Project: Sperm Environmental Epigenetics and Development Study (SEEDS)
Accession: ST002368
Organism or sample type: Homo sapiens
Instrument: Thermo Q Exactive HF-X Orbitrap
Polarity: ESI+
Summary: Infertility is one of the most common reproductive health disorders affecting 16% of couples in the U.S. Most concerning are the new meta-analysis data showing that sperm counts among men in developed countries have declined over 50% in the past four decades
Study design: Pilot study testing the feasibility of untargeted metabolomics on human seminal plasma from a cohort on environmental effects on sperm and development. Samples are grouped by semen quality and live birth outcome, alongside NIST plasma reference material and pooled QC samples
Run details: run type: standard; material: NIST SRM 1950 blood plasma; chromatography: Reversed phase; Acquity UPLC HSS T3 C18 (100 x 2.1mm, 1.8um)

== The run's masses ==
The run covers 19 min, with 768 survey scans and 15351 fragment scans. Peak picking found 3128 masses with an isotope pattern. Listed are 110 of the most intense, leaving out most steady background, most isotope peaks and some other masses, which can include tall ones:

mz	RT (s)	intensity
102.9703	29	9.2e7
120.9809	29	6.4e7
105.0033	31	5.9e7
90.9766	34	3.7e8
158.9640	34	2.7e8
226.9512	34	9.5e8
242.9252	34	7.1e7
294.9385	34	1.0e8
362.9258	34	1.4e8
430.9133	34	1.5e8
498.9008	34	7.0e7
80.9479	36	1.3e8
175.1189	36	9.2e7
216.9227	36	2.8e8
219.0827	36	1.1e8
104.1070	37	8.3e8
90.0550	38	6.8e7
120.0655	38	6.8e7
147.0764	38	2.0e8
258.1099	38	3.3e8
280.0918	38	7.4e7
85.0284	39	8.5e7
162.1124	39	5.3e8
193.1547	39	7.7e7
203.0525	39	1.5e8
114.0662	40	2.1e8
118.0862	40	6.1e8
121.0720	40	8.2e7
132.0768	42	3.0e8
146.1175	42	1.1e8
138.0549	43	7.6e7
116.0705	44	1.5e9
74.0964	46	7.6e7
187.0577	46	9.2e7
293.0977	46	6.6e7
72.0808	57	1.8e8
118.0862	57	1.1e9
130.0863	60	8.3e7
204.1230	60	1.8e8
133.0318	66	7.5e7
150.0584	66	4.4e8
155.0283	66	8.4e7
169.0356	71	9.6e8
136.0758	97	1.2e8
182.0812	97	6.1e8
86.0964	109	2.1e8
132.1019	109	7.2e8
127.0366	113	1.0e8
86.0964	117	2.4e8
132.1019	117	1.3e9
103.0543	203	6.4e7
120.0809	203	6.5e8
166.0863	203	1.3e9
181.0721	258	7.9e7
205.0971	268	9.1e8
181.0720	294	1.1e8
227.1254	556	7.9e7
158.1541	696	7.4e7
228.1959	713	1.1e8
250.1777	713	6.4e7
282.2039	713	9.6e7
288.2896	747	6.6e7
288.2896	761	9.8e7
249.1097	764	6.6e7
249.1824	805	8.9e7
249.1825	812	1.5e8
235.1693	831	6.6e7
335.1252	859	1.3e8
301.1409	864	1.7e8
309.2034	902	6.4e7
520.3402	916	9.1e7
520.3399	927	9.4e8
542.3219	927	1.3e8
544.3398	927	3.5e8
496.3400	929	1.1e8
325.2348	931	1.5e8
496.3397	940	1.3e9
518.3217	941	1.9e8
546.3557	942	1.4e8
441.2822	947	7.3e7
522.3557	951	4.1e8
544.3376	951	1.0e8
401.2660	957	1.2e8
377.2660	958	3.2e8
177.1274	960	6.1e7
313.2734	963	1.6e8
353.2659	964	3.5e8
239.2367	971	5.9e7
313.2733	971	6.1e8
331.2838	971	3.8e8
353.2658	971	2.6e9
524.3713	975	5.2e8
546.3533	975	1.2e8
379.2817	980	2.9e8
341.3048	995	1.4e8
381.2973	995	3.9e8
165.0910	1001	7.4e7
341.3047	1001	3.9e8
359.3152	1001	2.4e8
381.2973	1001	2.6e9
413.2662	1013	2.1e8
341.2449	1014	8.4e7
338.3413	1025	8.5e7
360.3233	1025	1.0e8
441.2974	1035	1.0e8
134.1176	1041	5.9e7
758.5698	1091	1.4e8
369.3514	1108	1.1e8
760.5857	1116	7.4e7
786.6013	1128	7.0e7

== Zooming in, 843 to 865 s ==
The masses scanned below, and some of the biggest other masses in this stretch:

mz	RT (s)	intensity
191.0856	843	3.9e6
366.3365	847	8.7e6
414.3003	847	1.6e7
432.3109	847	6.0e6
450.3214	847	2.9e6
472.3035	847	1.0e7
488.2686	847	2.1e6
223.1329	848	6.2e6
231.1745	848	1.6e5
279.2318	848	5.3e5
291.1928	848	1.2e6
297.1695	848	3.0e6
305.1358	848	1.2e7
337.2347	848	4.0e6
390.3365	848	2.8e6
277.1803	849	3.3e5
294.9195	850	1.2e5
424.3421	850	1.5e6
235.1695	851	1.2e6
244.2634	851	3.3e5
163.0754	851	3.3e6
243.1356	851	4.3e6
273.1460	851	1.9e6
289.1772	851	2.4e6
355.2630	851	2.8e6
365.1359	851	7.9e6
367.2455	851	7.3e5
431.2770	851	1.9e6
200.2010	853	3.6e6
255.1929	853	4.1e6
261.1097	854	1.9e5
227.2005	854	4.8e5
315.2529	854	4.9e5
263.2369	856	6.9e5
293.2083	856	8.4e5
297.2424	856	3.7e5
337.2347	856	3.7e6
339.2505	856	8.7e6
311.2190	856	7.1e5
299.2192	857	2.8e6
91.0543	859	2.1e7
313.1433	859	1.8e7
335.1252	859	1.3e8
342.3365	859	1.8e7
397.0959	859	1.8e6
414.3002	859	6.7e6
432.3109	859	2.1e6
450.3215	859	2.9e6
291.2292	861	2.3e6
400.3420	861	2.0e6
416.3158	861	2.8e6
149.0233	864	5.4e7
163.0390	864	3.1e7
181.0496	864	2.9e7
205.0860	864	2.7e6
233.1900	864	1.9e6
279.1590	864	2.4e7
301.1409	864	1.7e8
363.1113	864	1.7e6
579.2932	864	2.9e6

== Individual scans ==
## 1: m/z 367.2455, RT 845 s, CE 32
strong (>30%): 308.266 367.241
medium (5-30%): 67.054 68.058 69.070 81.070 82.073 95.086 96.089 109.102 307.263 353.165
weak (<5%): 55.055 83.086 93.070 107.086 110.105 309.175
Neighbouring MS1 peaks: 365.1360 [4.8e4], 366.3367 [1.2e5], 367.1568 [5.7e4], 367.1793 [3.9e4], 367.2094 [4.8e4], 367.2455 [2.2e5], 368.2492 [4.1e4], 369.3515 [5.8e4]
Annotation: Ion formula C19H36NaO5+; adduct and structure open. Another ion of the same compound would help confirm this.

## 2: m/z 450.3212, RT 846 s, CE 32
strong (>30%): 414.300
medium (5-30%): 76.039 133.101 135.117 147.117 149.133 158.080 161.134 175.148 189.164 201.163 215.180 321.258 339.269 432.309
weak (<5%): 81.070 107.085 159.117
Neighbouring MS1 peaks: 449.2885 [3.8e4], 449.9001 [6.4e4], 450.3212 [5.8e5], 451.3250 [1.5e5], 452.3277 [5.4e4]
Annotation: [M+H]+ of Glycoursodeoxycholic acid (C26H43NO5); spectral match. C12CCC3(C)C(C(C)CCC(=O)NCC(=O)O)CCC3C1C(O)CC1CC(O)CCC12C. Class: Steroids and steroid derivatives.
Assigned peaks: m/z 414.300 C26H40NO3+ (loss of 2 H2O) | m/z 339.269 C24H35O+ | m/z 321.258 C24H33+ | m/z 215.180 C16H23+ | m/z 201.163 C15H21+ | m/z 189.164 C14H21+ | m/z 175.148 C13H19+ | m/z 159.117 C12H15+ | m/z 158.080 C7H12NO3+ from *C(C)CCC(=O)NCC(=O)O | m/z 149.133 C11H17+ | m/z 147.117 C11H15+ | m/z 135.117 C10H15+ | m/z 133.101 C10H13+ | m/z 107.085 C8H11+ | m/z 81.070 C6H9+ | m/z 76.039 C2H6NO2+

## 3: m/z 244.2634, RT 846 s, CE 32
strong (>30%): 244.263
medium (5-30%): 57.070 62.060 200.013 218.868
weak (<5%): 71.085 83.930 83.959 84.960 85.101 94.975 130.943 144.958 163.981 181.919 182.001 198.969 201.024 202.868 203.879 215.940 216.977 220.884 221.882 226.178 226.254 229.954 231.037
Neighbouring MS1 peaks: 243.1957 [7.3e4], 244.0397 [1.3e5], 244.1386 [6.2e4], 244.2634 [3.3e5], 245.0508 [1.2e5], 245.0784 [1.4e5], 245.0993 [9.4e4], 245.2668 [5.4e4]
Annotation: Ion C15H34NO+, likely [M+H]+ of C15H33NO; structure open. The spectrum may be mixed.

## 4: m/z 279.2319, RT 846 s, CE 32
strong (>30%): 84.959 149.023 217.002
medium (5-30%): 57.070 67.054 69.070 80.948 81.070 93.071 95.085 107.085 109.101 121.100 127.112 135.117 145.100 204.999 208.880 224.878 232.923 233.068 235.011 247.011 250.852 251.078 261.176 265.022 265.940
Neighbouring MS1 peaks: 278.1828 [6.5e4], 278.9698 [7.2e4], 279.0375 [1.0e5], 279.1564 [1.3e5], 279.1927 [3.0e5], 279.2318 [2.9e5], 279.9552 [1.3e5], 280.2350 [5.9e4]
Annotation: Ion formula probably C18H31O2+. The spectrum may be mixed.

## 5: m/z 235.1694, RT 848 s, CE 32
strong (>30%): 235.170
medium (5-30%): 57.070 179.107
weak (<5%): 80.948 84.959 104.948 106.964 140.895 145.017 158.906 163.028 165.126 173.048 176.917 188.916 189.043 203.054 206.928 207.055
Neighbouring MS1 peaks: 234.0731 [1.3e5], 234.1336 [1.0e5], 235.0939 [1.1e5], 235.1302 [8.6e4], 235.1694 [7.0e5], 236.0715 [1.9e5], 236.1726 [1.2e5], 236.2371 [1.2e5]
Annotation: Ion C15H23O2+, likely [M+H]+ of C15H22O2; structure open. A better scan would help confirm this. Confidence 0.74.
Ranked candidates for C15H22O2 [M+H]+: Petasol, C=C(C)C1CC2(C)C(=CC1=O)CCC(O)C2C 20% | 3,5-Ditert-butyl-4-hydroxybenzaldehyde, CC(C)(C)c1cc(C=O)cc(C(C)(C)C)c1O 11% | other 69%
Assigned peaks: m/z 235.170 C15H23O2+ (precursor) | m/z 179.107 C11H15O2+ (loss of C4H8) | m/z 57.070 C4H9+

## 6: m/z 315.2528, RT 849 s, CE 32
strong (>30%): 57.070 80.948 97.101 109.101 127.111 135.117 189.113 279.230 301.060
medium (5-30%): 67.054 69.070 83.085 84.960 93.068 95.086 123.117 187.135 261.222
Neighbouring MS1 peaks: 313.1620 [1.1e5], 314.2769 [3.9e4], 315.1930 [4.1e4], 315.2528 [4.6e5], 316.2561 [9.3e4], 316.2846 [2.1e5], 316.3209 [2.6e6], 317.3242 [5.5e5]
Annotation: Ion C18H35O4+, likely [M+H]+ of C18H34O4; structure open. Confidence 0.84.
Assigned peaks: m/z 261.222 C18H29O+ (loss of 3 H2O) | m/z 189.113 C9H17O4+ | m/z 135.117 C10H15+ | m/z 127.111 C8H15O+ | m/z 123.117 C9H15+ | m/z 109.101 C8H13+ | m/z 97.101 C7H13+ | m/z 95.086 C7H11+ | m/z 83.085 C6H11+ | m/z 69.070 C5H9+ | m/z 67.054 C5H7+ | m/z 57.070 C4H9+

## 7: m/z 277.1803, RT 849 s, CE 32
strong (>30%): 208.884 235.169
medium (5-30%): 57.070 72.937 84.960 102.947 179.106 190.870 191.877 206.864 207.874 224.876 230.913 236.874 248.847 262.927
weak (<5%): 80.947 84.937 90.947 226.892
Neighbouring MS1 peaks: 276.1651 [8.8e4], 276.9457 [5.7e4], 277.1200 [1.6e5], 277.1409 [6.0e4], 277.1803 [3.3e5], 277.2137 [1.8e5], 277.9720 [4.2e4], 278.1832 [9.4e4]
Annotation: Losses from the precursor: C2H2O to 235.169. Low-mass fragments fit 57.070 C4H9+. No confident formula. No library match. The spectrum may be mixed.

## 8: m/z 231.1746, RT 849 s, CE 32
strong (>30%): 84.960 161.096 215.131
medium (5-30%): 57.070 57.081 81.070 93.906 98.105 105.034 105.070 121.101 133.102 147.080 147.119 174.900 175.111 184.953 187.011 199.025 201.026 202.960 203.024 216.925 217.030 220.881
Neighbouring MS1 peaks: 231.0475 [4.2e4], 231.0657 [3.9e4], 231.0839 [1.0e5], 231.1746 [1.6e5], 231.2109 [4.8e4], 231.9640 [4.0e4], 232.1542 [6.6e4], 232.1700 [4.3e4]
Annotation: Low-mass fragments fit 121.101 C9H13+, 105.070 C8H9+, 81.070 C6H9+, 57.070 C4H9+. No confident formula. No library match. The spectrum may be mixed.

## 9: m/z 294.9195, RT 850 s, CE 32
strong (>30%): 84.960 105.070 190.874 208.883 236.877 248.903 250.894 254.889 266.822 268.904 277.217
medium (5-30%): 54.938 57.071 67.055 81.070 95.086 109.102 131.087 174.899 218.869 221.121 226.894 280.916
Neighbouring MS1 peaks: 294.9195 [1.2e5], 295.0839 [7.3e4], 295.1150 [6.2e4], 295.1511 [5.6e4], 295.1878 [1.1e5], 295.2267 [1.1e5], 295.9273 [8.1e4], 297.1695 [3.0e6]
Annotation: Likely inorganic or metal-containing ion. Confidence 0.80. The spectrum may be mixed.

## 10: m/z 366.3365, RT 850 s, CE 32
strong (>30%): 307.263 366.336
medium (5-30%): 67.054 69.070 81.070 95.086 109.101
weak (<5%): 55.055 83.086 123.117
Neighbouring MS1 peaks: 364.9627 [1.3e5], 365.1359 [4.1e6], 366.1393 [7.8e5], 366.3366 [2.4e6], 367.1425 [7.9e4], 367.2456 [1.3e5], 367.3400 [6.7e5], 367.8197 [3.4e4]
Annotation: A weak lead: FA 18:2 ester of choline, C23H44NO2, [M]+. Confidence 0.65.
Assigned peaks: m/z 366.336 C23H44NO2+ (precursor) | m/z 307.263 C20H35O2+ (loss of C3H9N) | m/z 123.117 C9H15+ | m/z 109.101 C8H13+ | m/z 95.086 C7H11+ | m/z 83.086 C6H11+ | m/z 81.070 C6H9+ | m/z 69.070 C5H9+ | m/z 67.054 C5H7+ | m/z 55.055 C4H7+

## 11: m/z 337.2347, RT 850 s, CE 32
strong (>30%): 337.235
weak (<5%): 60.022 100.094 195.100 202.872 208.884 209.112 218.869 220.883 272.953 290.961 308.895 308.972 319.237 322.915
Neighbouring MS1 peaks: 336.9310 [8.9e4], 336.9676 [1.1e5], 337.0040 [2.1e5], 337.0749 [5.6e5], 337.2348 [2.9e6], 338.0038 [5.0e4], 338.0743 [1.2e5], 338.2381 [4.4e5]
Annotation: Ion formula C18H34NaO4+; adduct and structure open. Another ion of the same compound would help confirm this.

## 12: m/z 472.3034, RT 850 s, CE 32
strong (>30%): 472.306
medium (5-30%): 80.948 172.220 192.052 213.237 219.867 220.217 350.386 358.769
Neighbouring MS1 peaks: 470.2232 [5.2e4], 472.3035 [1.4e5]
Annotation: Elutes with scan 2, and together they fit one molecule, C26H43NO5, as [M+H]+ there and [M+Na]+ here. The ion is then C26H43NNaO5+.

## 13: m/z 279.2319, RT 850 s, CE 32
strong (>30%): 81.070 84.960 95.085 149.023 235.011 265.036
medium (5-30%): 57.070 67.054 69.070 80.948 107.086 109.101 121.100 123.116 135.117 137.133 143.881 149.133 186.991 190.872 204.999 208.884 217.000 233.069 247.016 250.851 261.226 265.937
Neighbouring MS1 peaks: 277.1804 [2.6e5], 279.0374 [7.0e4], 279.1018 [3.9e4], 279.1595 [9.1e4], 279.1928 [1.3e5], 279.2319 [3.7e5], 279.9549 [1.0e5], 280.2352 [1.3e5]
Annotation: Ion formula C18H31O2+; adduct and structure open. Much of the strong signal is not assigned to this ion. The spectrum may be mixed.

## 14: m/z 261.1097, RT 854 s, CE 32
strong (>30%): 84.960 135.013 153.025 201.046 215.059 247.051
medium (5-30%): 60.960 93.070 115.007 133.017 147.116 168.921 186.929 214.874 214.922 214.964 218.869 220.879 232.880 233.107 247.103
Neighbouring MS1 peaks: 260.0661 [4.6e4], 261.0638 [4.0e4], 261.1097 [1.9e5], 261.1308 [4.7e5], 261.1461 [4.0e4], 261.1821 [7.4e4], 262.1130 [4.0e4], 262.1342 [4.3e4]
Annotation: Low-mass fragments fit 147.116 C11H15+, 93.070 C7H9+. No confident formula. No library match. The spectrum may be mixed.

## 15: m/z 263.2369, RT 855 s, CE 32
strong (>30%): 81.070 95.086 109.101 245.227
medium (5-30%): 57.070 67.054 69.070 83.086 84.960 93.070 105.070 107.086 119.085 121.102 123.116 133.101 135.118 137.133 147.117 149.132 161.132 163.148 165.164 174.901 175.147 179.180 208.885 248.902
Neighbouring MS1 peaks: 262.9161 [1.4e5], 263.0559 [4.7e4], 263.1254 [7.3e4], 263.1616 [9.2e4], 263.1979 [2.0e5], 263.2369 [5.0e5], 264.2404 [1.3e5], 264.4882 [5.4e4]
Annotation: Losses from the precursor: H2O to 245.227. Formula candidates: C18H31O+ 0.96. Assuming C18H31O+: fragment formulas: 245.227 C18H29+, 179.180 C13H23+, 175.147 C13H19+, 165.164 C12H21+, 163.148 C12H19+, 161.132 C12H17+, 149.132 C11H17+, 147.117 C11H15+, 137.133 C10H17+, 135.118 C10H15+, 133.101 C10H13+, 123.116 C9H15+, 121.102 C9H13+, 119.085 C9H11+, 109.101 C8H13+, 107.086 C8H11+, 105.070 C8H9+, 95.086 C7H11+, 93.070 C7H9+, 83.086 C6H11+, 81.070 C6H9+, 69.070 C5H9+, 67.054 C5H7+, 57.070 C4H9+. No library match. The spectrum may be mixed.

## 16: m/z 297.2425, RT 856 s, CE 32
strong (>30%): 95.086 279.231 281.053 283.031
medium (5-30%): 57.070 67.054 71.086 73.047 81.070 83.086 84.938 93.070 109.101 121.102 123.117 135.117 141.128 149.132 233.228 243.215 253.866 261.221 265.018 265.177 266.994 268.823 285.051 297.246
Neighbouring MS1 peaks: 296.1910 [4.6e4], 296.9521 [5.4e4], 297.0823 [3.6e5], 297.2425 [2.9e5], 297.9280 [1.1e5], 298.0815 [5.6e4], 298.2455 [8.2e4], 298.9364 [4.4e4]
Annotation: Ion formula C18H33O3+; adduct and structure open. The spectrum may be mixed.

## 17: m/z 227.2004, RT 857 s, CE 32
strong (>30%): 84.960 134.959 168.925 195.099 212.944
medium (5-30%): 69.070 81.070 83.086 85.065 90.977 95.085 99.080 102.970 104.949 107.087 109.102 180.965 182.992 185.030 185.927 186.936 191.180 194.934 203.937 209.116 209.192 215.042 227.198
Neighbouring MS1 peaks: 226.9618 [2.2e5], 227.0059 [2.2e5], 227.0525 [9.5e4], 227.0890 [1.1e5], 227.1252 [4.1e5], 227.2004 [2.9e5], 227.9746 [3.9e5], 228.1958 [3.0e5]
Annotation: Ion formula probably C14H27O2+. Another ion of the same compound would help confirm this. Much of the strong signal is not assigned to this ion. The spectrum may be mixed.

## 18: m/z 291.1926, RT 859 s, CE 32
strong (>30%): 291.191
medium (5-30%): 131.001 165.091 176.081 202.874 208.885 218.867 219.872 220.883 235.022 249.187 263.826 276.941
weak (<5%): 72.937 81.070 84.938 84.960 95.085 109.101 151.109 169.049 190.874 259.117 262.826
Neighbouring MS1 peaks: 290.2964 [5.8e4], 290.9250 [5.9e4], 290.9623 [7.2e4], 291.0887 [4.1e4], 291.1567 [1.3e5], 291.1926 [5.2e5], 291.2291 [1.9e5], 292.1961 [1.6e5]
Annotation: Low-mass fragments fit 109.101 C8H13+, 81.070 C6H9+. No confident formula. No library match. The spectrum may be mixed.

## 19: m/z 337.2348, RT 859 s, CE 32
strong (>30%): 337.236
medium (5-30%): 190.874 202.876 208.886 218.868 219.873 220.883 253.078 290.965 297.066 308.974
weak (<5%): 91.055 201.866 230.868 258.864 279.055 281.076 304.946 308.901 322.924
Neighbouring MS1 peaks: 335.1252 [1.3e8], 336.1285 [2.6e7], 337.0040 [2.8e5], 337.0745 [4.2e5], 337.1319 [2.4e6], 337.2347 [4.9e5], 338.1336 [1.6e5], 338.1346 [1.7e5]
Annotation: Comes out with scan 6, and the two masses fit one molecule, C18H34O4, as [M+H]+ there and [M+Na]+ here. The ion is then C18H34NaO4+.

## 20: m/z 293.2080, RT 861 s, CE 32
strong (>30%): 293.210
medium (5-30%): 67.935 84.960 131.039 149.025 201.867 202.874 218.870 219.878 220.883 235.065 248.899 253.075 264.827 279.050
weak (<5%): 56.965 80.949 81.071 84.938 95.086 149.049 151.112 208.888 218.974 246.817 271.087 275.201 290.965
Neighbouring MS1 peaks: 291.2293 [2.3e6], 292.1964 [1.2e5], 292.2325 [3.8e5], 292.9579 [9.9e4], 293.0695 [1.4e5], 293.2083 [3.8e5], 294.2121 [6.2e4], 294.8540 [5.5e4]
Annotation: Likely inorganic or metal-containing ion. A better scan would help confirm this. Confidence 0.78.

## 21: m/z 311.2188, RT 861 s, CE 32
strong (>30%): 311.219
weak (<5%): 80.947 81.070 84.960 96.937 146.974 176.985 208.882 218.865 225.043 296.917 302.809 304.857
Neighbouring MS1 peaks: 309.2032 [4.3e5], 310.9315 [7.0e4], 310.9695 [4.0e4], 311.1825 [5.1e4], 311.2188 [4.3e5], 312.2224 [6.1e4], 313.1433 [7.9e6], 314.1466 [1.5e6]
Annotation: Ion formula probably C16H32NaO4+. A better scan would help confirm this.

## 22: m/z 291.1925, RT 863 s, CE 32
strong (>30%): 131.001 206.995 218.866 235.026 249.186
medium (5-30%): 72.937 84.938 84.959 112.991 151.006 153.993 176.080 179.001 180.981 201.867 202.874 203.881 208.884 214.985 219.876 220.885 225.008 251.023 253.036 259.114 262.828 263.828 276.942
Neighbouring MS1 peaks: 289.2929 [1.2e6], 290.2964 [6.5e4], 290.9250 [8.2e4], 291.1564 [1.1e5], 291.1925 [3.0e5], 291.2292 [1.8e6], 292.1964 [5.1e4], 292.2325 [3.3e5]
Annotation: Ion formula C16H28NaO3+; adduct and structure open. Another ion of the same compound would help confirm this. The spectrum may be mixed.

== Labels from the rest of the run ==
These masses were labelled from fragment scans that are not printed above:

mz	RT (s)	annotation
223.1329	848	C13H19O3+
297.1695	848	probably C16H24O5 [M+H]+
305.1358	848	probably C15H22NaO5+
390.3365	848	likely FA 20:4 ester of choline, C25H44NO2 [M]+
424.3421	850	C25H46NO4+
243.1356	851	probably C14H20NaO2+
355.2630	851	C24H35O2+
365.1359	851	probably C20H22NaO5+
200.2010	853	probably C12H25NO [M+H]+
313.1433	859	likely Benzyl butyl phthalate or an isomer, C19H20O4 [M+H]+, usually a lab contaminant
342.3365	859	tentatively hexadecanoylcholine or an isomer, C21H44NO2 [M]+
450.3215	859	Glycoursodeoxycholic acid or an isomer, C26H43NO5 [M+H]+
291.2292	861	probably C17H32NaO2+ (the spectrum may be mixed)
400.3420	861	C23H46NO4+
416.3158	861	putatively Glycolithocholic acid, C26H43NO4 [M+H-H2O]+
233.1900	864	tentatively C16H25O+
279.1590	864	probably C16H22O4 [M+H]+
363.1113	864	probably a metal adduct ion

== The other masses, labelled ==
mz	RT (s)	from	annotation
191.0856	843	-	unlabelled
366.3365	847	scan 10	tentatively FA 18:2 ester of choline, C23H44NO2 [M]+
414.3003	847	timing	probably [M+H-2H2O]+ of the molecule that gives 450.3214 (putatively Glycoursodeoxycholic acid)
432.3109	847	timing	probably [M+H-H2O]+ of the molecule that gives 450.3214 (putatively Glycoursodeoxycholic acid)
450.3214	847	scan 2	putatively Glycoursodeoxycholic acid, C26H43NO5 [M+H]+
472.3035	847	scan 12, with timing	probably [M+Na]+ of the molecule that gives 450.3214 (putatively Glycoursodeoxycholic acid)
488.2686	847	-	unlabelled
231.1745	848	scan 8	unlabelled
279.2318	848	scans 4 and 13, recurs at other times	tentatively C18H31O2+ (the spectrum may be mixed) (perhaps background, or a peak's tail)
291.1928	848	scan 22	probably C16H28NaO3+ (the spectrum may be mixed)
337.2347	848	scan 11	probably C18H34NaO4+
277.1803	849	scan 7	unlabelled
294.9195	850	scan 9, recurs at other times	probably an inorganic or metal-containing ion (perhaps background, or a peak's tail)
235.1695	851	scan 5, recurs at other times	probably C15H22O2 [M+H]+ (perhaps background, or a peak's tail)
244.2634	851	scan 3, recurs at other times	probably C15H33NO [M+H]+ (the spectrum may be mixed) (perhaps background, or a peak's tail)
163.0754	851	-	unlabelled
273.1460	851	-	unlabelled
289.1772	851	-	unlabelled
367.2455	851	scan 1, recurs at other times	probably C19H36NaO5+ (perhaps background, or a peak's tail)
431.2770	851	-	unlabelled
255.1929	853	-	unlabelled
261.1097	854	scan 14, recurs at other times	unlabelled (perhaps background, or a peak's tail)
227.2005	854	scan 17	tentatively C14H27O2+ (the spectrum may be mixed)
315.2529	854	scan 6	probably C18H34O4 [M+H]+
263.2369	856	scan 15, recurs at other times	unlabelled (perhaps background, or a peak's tail)
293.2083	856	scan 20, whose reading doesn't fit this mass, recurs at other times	unlabelled (perhaps background, or a peak's tail)
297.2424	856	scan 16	probably C18H33O3+ (the spectrum may be mixed)
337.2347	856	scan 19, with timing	probably [M+Na]+ of the molecule that gives 315.2529 (C18H34O4)
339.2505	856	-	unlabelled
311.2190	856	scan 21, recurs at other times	tentatively C16H32NaO4+ (perhaps background, or a peak's tail)
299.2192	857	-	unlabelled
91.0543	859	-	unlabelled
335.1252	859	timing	probably [M+Na]+ of the molecule that gives 313.1433 (likely Benzyl butyl phthalate or an isomer), usually a lab contaminant
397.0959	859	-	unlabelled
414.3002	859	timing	probably [M+H-2H2O]+ of the molecule that gives 450.3215 (Glycoursodeoxycholic acid or an isomer)
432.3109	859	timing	probably [M+H-H2O]+ of the molecule that gives 450.3215 (Glycoursodeoxycholic acid or an isomer)
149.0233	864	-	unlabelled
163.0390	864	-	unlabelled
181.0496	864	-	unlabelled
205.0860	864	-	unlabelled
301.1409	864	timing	probably [M+Na]+ of the molecule that gives 279.1590 (C16H22O4)
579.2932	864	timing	probably [2M+Na]+ of the molecule that gives 279.1590 (C16H22O4)

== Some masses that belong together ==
- At 847 s, 4 masses probably come from one molecule, putatively Glycoursodeoxycholic acid (C26H43NO5): 450.3214 [M+H]+, 472.3035 [M+Na]+, 432.3109 [M+H-H2O]+ and 414.3003 [M+H-2H2O]+.
- At 854 s, 2 masses probably come from one molecule, C18H34O4: 315.2529 [M+H]+ and 337.2347 [M+Na]+.
- At 859 s, 2 masses probably come from one molecule, likely Benzyl butyl phthalate or an isomer (C19H20O4), usually a lab contaminant: 313.1433 [M+H]+ and 335.1252 [M+Na]+.
- At 859 s, 3 masses probably come from one molecule, Glycoursodeoxycholic acid or an isomer (C26H43NO5): 450.3215 [M+H]+, 432.3109 [M+H-H2O]+ and 414.3002 [M+H-2H2O]+.
- At 864 s, 3 masses probably come from one molecule, C16H22O4: 279.1590 [M+H]+, 301.1409 [M+Na]+ and 579.2932 [2M+Na]+.